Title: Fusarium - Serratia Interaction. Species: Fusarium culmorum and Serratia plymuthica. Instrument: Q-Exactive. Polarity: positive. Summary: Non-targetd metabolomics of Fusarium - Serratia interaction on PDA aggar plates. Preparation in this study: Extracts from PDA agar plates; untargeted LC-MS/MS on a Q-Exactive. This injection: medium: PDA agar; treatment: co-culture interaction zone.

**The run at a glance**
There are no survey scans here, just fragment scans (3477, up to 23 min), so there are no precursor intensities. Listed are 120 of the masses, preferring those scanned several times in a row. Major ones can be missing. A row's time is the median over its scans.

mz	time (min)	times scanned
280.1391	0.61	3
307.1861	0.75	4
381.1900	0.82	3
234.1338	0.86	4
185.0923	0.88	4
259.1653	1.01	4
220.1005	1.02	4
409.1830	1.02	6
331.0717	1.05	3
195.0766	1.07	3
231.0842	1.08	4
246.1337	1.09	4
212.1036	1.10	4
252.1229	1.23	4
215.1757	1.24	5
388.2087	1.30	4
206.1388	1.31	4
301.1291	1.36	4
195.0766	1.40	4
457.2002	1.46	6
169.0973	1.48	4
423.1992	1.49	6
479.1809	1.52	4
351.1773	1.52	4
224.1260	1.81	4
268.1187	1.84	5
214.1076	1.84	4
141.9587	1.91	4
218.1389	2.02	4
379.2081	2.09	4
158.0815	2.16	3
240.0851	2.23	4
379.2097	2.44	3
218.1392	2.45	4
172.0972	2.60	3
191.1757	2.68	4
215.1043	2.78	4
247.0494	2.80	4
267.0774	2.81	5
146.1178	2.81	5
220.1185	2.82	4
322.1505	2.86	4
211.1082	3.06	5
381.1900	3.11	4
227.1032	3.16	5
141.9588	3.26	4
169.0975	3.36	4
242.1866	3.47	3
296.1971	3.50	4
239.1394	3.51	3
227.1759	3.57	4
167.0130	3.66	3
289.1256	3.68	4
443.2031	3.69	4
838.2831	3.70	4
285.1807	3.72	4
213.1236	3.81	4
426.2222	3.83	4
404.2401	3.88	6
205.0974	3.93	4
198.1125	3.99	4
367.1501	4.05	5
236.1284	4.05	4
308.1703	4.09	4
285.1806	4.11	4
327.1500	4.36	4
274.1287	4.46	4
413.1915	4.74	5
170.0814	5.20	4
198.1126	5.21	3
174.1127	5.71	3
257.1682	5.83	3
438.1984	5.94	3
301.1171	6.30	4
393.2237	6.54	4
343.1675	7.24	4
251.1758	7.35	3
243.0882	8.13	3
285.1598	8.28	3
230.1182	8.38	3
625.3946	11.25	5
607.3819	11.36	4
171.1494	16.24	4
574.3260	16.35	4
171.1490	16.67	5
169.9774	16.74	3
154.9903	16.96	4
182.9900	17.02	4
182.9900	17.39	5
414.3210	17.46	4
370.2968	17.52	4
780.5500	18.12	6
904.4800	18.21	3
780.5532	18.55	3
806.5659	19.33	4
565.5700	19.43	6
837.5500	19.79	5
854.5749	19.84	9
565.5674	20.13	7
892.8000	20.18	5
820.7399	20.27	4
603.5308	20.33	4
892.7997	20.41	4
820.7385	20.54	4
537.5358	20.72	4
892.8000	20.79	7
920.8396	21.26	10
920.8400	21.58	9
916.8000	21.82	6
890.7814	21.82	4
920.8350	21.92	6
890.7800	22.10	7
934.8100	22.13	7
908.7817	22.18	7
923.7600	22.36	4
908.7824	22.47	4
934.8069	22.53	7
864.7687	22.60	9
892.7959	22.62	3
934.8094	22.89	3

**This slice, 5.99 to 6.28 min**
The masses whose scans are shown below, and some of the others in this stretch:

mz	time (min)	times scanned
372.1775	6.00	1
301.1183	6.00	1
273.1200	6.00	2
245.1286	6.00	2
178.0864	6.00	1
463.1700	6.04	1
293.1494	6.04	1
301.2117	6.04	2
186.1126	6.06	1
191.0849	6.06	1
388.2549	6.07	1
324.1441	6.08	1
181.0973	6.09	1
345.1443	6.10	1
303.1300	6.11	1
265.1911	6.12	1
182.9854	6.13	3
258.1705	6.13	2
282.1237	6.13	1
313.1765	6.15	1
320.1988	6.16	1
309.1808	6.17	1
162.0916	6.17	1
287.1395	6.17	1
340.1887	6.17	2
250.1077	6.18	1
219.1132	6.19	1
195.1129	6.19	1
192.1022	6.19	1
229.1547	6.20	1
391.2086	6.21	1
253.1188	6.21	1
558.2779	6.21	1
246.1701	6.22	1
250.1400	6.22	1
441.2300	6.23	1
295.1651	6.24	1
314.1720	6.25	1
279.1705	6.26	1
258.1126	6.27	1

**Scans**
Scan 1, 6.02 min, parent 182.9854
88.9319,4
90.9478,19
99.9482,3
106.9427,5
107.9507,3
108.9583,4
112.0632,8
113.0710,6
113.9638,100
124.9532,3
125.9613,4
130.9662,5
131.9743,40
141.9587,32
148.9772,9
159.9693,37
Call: Reads as inorganic or metal-containing ion. (p = 0.80)

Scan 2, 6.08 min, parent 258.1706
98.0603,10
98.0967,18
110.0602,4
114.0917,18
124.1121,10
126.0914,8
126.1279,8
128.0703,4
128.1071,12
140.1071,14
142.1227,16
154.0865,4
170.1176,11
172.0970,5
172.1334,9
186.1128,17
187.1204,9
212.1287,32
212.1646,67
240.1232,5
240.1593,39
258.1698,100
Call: Likely formula C13H23NO4 ([M+H]+, ion C13H24NO4+). (p = 0.82).
Assigned peaks:
m/z 258.1698 C13H24NO4+ precursor
m/z 240.1593 C13H22NO3+ (loss of H2O)
m/z 212.1646 C12H22NO2+ (loss of CH2O2)
m/z 212.1287 C11H18NO3+ (loss of C2H6O)
m/z 186.1128 C9H16NO3+ (loss of C4H8O)
m/z 172.1334 C9H18NO2+ (loss of C4H6O2)
m/z 172.0970 C8H14NO3+ (loss of C5H10O)
m/z 170.1176 C9H16NO2+ (loss of C4H8O2)
m/z 154.0865 C8H12NO2+
m/z 142.1227 C8H16NO+
m/z 140.1071 C8H14NO+
m/z 128.1071 C7H14NO+
m/z 128.0703 C6H10NO2+
m/z 126.1279 C8H16N+
m/z 126.0914 C7H12NO+
m/z 124.1121 C8H14N+
m/z 114.0917 C6H12NO+
m/z 110.0602 C6H8NO+
m/z 98.0967 C6H12N+
m/z 98.0603 C5H8NO+

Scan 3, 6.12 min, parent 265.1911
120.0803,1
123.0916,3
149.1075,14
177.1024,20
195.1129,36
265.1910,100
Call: The ion is C15H25N2O2+. (p = 0.99).
Assigned peaks:
m/z 265.1910 C15H25N2O2+ precursor
m/z 195.1129 C10H15N2O2+ (loss of C5H10)
m/z 177.1024 C10H13N2O+ (loss of C5H12O)
m/z 149.1075 C9H13N2+
m/z 123.0916 C7H11N2+

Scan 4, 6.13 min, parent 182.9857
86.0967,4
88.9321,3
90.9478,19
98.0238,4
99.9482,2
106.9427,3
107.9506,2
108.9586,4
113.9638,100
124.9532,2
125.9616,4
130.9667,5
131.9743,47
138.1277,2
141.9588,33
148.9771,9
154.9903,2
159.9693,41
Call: Reads as inorganic or metal-containing ion. (p = 0.80)

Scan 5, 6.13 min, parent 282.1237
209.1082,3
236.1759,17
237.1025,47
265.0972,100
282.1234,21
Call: The ion is C16H16N3O2+. (p = 1.00).
Assigned peaks:
m/z 282.1234 C16H16N3O2+ precursor
m/z 265.0972 C16H13N2O2+ (loss of NH3)
m/z 237.1025 C15H13N2O+ (loss of CH3NO)

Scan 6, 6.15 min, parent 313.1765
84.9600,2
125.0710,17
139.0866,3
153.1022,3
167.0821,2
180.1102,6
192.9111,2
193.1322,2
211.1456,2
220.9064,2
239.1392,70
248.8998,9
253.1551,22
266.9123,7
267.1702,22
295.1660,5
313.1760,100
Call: Ion formula probably C15H25N2O5+. (p = 0.64).
Assigned peaks:
m/z 313.1760 C15H25N2O5+ precursor
m/z 295.1660 C15H23N2O4+ (loss of H2O)
m/z 267.1702 C14H23N2O3+ (loss of CH2O2)
m/z 253.1551 C13H21N2O3+ (loss of C2H4O2)
m/z 239.1392 C12H19N2O3+ (loss of C3H6O2)
m/z 125.0710 C6H9N2O+

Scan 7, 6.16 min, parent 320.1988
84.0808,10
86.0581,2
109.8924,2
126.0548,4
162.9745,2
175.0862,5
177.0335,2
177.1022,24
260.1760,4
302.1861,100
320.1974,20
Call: Formula candidates: C17H26N3O3+, score 0.53. Top candidate: [M+H]+ of C17H25N3O3. If C17H26N3O3+: assigned ions: 302.1861 C17H24N3O2+, 177.1022 C10H13N2O+, 175.0862 C10H11N2O+, 84.0808 C5H10N+.

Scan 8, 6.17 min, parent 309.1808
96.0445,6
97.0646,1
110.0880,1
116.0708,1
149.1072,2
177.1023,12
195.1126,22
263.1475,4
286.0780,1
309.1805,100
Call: Ion formula probably C16H25N2O4+. (p = 0.74).
Assigned peaks:
m/z 309.1805 C16H25N2O4+ precursor
m/z 195.1126 C10H15N2O2+
m/z 177.1023 C10H13N2O+
m/z 149.1072 C9H13N2+
m/z 116.0708 C5H10NO2+
m/z 97.0646 C6H9O+
m/z 96.0445 C5H6NO+

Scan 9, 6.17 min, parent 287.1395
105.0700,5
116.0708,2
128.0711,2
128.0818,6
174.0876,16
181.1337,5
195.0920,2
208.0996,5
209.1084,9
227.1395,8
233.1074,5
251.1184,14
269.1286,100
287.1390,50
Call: Ion formula probably C16H19N2O3+. (p = 0.69).
Assigned peaks:
m/z 287.1390 C16H19N2O3+ precursor
m/z 269.1286 C16H17N2O2+ (loss of H2O)
m/z 251.1184 C16H15N2O+ (loss of 2 H2O)
m/z 233.1074 C16H13N2+ (loss of 3 H2O)
m/z 209.1084 C14H13N2+ (loss of C2H6O3)
m/z 105.0700 C8H9+
Possible structures for C16H18N2O3 [M+H]+ (probability):
OCC(O)C(O)CCc1nccc2c1[nH]c1ccccc12 (in silico) 12%
Epiisopiloturine, Cn1cnc(CC2COC(=O)C2C(O)c2ccccc2)c1 5%
Pilosine, Cn1cncc1CC1COC(=O)C1C(O)c1ccccc1 4%
something else 79%

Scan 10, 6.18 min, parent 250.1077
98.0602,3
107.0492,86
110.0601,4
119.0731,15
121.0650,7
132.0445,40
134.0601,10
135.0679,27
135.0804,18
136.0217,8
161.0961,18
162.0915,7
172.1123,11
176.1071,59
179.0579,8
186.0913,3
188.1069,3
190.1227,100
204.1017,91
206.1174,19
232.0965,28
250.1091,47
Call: The ion is C13H16NO4+. (p = 0.99).
Assigned peaks:
m/z 250.1091 C13H16NO4+ precursor
m/z 232.0965 C13H14NO3+ (loss of H2O)
m/z 206.1174 C12H16NO2+ (loss of CO2)
m/z 204.1017 C12H14NO2+ (loss of CH2O2)
m/z 176.1071 C11H14NO+ (loss of C2H2O3)
m/z 172.1123 C12H14N+ (loss of CH2O4)
m/z 162.0915 C10H12NO+ (loss of C3H4O3)
m/z 161.0961 C11H13O+ (loss of C2H3NO3)
m/z 135.0804 C9H11O+
m/z 135.0679 C8H9NO+•
m/z 134.0601 C8H8NO+
m/z 132.0445 C8H6NO+
m/z 121.0650 C8H9O+
m/z 119.0731 C8H9N+•
m/z 110.0601 C6H8NO+
m/z 107.0492 C7H7O+

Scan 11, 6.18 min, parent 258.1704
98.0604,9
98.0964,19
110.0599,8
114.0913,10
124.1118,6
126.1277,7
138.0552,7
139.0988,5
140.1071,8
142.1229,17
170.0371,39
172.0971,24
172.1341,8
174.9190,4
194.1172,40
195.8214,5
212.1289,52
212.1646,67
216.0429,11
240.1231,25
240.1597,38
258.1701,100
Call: Likely formula C13H23NO4 ([M+H]+, ion C13H24NO4+). (p = 0.80).
Assigned peaks:
m/z 258.1701 C13H24NO4+ precursor
m/z 240.1597 C13H22NO3+ (loss of H2O)
m/z 212.1646 C12H22NO2+ (loss of CH2O2)
m/z 212.1289 C11H18NO3+ (loss of C2H6O)
m/z 194.1172 C11H16NO2+
m/z 172.1341 C9H18NO2+ (loss of C4H6O2)
m/z 172.0971 C8H14NO3+ (loss of C5H10O)
m/z 142.1229 C8H16NO+
m/z 140.1071 C8H14NO+
m/z 138.0552 C7H8NO2+
m/z 126.1277 C8H16N+
m/z 124.1118 C8H14N+
m/z 114.0913 C6H12NO+
m/z 110.0599 C6H8NO+
m/z 98.0964 C6H12N+
m/z 98.0604 C5H8NO+

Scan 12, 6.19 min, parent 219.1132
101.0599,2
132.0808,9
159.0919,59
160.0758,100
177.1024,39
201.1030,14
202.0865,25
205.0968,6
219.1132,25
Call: The ion is C12H15N2O2+. (p = 1.00).
Assigned peaks:
m/z 219.1132 C12H15N2O2+ precursor
m/z 205.0968 C11H13N2O2+ (loss of CH2)
m/z 202.0865 C12H12NO2+ (loss of NH3)
m/z 201.1030 C12H13N2O+ (loss of H2O)
m/z 177.1024 C10H13N2O+ (loss of C2H2O)
m/z 160.0758 C10H10NO+ (loss of C2H5NO)
m/z 159.0919 C10H11N2+ (loss of C2H4O2)
m/z 132.0808 C9H10N+ (loss of C3H5NO2)

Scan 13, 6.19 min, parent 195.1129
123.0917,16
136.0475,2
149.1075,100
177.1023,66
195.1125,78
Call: The ion is C10H15N2O2+. (p = 0.99).
Assigned peaks:
m/z 195.1125 C10H15N2O2+ precursor
m/z 177.1023 C10H13N2O+ (loss of H2O)
m/z 149.1075 C9H13N2+ (loss of CH2O2)
m/z 123.0917 C7H11N2+ (loss of C3H4O2)

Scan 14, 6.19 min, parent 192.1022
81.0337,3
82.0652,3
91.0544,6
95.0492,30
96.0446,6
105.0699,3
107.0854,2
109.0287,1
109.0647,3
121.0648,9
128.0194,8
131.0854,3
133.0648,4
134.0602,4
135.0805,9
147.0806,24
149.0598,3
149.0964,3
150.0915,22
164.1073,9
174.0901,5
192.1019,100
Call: The ion is C11H14NO2+. (p = 1.00).
Assigned peaks:
m/z 192.1019 C11H14NO2+ precursor
m/z 164.1073 C10H14NO+ (loss of CO)
m/z 150.0915 C9H12NO+ (loss of C2H2O)
m/z 149.0964 C10H13O+ (loss of HNCO)
m/z 149.0598 C9H9O2+ (loss of C2H5N)
m/z 147.0806 C10H11O+ (loss of CH3NO)
m/z 135.0805 C9H11O+ (loss of C2H3NO)
m/z 134.0602 C8H8NO+ (loss of C3H6O)
m/z 133.0648 C9H9O+ (loss of C2H5NO)
m/z 131.0854 C10H11+ (loss of CH3NO2)
m/z 121.0648 C8H9O+ (loss of C3H5NO)
m/z 109.0647 C7H9O+ (loss of C4H5NO)
m/z 109.0287 C6H5O2+ (loss of C5H9N)
m/z 107.0854 C8H11+ (loss of C3H3NO2)
m/z 105.0699 C8H9+ (loss of C3H5NO2)
m/z 96.0446 C5H6NO+ (loss of C6H8O)
m/z 95.0492 C6H7O+ (loss of C5H7NO)
m/z 91.0544 C7H7+
m/z 82.0652 C5H8N+
m/z 81.0337 C5H5O+

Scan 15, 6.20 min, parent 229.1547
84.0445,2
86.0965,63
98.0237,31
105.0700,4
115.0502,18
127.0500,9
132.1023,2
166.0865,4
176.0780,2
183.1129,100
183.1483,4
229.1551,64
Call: Ion formula probably C11H21N2O3+. (p = 0.87).
Assigned peaks:
m/z 229.1551 C11H21N2O3+ precursor
m/z 183.1129 C9H15N2O2+ (loss of C2H6O)
m/z 127.0500 C5H7N2O2+
m/z 115.0502 C4H7N2O2+
m/z 98.0237 C4H4NO2+
m/z 86.0965 C5H12N+

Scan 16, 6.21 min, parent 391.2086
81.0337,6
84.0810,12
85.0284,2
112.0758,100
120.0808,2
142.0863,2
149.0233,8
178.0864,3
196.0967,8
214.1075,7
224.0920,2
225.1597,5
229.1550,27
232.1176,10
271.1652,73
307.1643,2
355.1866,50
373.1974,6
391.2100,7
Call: Likely formula C17H30N2O8 ([M+H]+, ion C17H31N2O8+). (p = 0.91). Class: Carboxylic acids and derivatives.
Assigned peaks:
m/z 391.2100 C17H31N2O8+ precursor
m/z 373.1974 C17H29N2O7+ (loss of H2O)
m/z 355.1866 C17H27N2O6+ (loss of 2 H2O)
m/z 271.1652 C13H23N2O4+
m/z 232.1176 C10H18NO5+
m/z 229.1550 C11H21N2O3+
m/z 225.1597 C12H21N2O2+
m/z 214.1075 C10H16NO4+
m/z 196.0967 C10H14NO3+
m/z 149.0233 C8H5O3+
m/z 112.0758 C6H10NO+
m/z 84.0810 C5H10N+
m/z 81.0337 C5H5O+

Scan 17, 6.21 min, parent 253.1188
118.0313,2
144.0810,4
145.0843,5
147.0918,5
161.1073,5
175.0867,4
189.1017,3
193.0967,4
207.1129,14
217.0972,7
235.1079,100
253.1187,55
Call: Likely formula C12H16N2O4 ([M+H]+, ion C12H17N2O4+). (p = 0.97).
Assigned peaks:
m/z 253.1187 C12H17N2O4+ precursor
m/z 235.1079 C12H15N2O3+ (loss of H2O)
m/z 217.0972 C12H13N2O2+ (loss of 2 H2O)
m/z 207.1129 C11H15N2O2+ (loss of CH2O2)
m/z 193.0967 C10H13N2O2+ (loss of C2H4O2)
m/z 175.0867 C10H11N2O+ (loss of C2H6O3)
m/z 161.1073 C10H13N2+ (loss of C2H4O4)
m/z 147.0918 C9H11N2+
Possible structures for C12H16N2O4 [M+H]+ (probability):
3-ethyl-2,5-pyrazinedipropanoic acid, CCc1nc(CCC(=O)O)cnc1CCC(=O)O 20%
Cc1nc(CCC(=O)O)c(C)nc1CCC(=O)O 13%
OCC1Cc2nc3c(nc2CO1)C(CO)OCC3 5%
something else 62%

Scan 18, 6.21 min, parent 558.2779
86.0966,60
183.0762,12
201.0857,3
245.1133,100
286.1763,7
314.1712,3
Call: Likely formula C24H39N5O10 ([M+H]+, ion C24H40N5O10+). (p = 0.98). Class: Polypeptides.
Assigned peaks:
m/z 286.1763 C13H24N3O4+
m/z 245.1133 C10H17N2O5+
m/z 183.0762 C8H11N2O3+
m/z 86.0966 C5H12N+

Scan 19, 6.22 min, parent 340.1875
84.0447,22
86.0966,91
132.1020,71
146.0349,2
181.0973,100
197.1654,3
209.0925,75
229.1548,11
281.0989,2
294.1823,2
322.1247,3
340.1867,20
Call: Likely formula C16H25N3O5 ([M+H]+, ion C16H26N3O5+). (p = 0.74).
Assigned peaks:
m/z 340.1867 C16H26N3O5+ precursor
m/z 229.1548 C11H21N2O3+
m/z 209.0925 C10H13N2O3+
m/z 181.0973 C9H13N2O2+
m/z 132.1020 C6H14NO2+
m/z 86.0966 C5H12N+
m/z 84.0447 C4H6NO+
Possible structures for C16H25N3O5 [M+H]+ (probability):
CC(C)CC(NC(=O)C1CCCN1C(=O)C1CCC(=O)N1)C(=O)O (in silico) 8%
CCC(C)C(NC(=O)C1CCCN1C(=O)C1CCC(=O)N1)C(=O)O (in silico) 6%
something else 86%

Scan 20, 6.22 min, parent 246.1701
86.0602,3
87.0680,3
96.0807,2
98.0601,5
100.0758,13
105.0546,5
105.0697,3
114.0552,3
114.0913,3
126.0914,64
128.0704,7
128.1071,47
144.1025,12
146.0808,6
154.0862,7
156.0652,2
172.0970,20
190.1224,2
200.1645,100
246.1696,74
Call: The ion is C12H24NO4+. (p = 1.00). Class: Carboxylic acids and derivatives.
Assigned peaks:
m/z 246.1696 C12H24NO4+ precursor
m/z 200.1645 C11H22NO2+ (loss of CH2O2)
m/z 172.0970 C8H14NO3+ (loss of C4H10O)
m/z 146.0808 C6H12NO3+
m/z 144.1025 C7H14NO2+
m/z 128.1071 C7H14NO+
m/z 128.0704 C6H10NO2+
m/z 126.0914 C7H12NO+
m/z 105.0546 C4H9O3+
m/z 100.0758 C5H10NO+
m/z 98.0601 C5H8NO+

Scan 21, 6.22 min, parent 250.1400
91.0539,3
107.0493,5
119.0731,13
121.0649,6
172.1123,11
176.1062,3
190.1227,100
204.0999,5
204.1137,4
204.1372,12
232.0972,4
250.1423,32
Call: No annotation.

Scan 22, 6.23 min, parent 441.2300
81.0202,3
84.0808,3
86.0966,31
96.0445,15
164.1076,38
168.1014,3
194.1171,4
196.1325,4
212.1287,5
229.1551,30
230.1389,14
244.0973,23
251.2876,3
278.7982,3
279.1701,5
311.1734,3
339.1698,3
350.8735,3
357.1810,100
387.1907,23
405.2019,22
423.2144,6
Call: Small ions: 164.1076 C10H14NO+, 86.0966 C5H12N+.

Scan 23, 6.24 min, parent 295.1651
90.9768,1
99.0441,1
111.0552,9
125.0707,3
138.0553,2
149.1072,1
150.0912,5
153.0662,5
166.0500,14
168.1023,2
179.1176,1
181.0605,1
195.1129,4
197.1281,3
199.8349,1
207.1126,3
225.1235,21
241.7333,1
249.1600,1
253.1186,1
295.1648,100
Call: Likely formula C15H22N2O4 ([M+H]+, ion C15H23N2O4+). (p = 0.82).
Assigned peaks:
m/z 295.1648 C15H23N2O4+ precursor
m/z 253.1186 C12H17N2O4+ (loss of C3H6)
m/z 249.1600 C14H21N2O2+ (loss of CH2O2)
m/z 225.1235 C11H17N2O3+ (loss of C4H6O)
m/z 207.1126 C11H15N2O2+ (loss of C4H8O2)
m/z 197.1281 C10H17N2O2+ (loss of C5H6O2)
m/z 195.1129 C10H15N2O2+
m/z 179.1176 C10H15N2O+
m/z 168.1023 C9H14NO2+
m/z 166.0500 C8H8NO3+
m/z 153.0662 C7H9N2O2+
m/z 150.0912 C9H12NO+
m/z 149.1072 C9H13N2+
m/z 138.0553 C7H8NO2+
m/z 125.0707 C6H9N2O+
m/z 111.0552 C5H7N2O+
m/z 99.0441 C5H7O2+

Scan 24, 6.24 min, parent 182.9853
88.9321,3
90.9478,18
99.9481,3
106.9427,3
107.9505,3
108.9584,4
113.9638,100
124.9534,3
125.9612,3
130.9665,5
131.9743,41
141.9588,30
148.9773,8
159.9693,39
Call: Reads as inorganic or metal-containing ion. (p = 0.80)

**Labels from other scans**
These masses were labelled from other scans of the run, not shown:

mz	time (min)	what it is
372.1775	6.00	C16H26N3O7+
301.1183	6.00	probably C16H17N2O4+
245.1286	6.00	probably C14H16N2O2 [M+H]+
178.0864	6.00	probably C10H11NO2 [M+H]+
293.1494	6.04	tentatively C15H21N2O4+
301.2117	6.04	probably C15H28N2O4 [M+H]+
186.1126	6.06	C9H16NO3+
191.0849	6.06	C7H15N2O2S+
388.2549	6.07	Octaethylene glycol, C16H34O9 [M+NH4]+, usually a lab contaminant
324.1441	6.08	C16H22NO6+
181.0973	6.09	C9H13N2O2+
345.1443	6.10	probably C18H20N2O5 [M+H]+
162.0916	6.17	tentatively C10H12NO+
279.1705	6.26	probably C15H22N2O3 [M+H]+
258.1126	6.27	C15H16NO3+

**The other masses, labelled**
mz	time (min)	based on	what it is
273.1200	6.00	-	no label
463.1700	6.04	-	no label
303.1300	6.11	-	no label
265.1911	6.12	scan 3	C15H25N2O2+
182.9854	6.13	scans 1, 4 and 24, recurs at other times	probably an inorganic or metal-containing ion (perhaps background, or a peak's tail)
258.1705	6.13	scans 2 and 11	probably C13H23NO4 [M+H]+
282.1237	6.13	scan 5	C16H16N3O2+
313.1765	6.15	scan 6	tentatively C15H25N2O5+
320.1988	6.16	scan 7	no label
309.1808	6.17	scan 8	tentatively C16H25N2O4+
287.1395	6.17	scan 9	tentatively C16H19N2O3+
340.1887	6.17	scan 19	probably C16H25N3O5 [M+H]+
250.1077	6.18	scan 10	C13H16NO4+
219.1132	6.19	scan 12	C12H15N2O2+
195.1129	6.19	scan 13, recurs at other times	C10H15N2O2+ (perhaps background, or a peak's tail)
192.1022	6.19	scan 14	C11H14NO2+
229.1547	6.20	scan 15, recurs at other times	tentatively C11H21N2O3+ (perhaps background, or a peak's tail)
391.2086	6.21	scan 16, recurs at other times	probably C17H30N2O8 [M+H]+ (perhaps background, or a peak's tail)
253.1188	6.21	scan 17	probably C12H16N2O4 [M+H]+
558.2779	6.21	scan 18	probably C24H39N5O10 [M+H]+
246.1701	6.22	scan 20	C12H24NO4+
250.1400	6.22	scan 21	no label
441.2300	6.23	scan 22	no label
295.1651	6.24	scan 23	probably C15H22N2O4 [M+H]+
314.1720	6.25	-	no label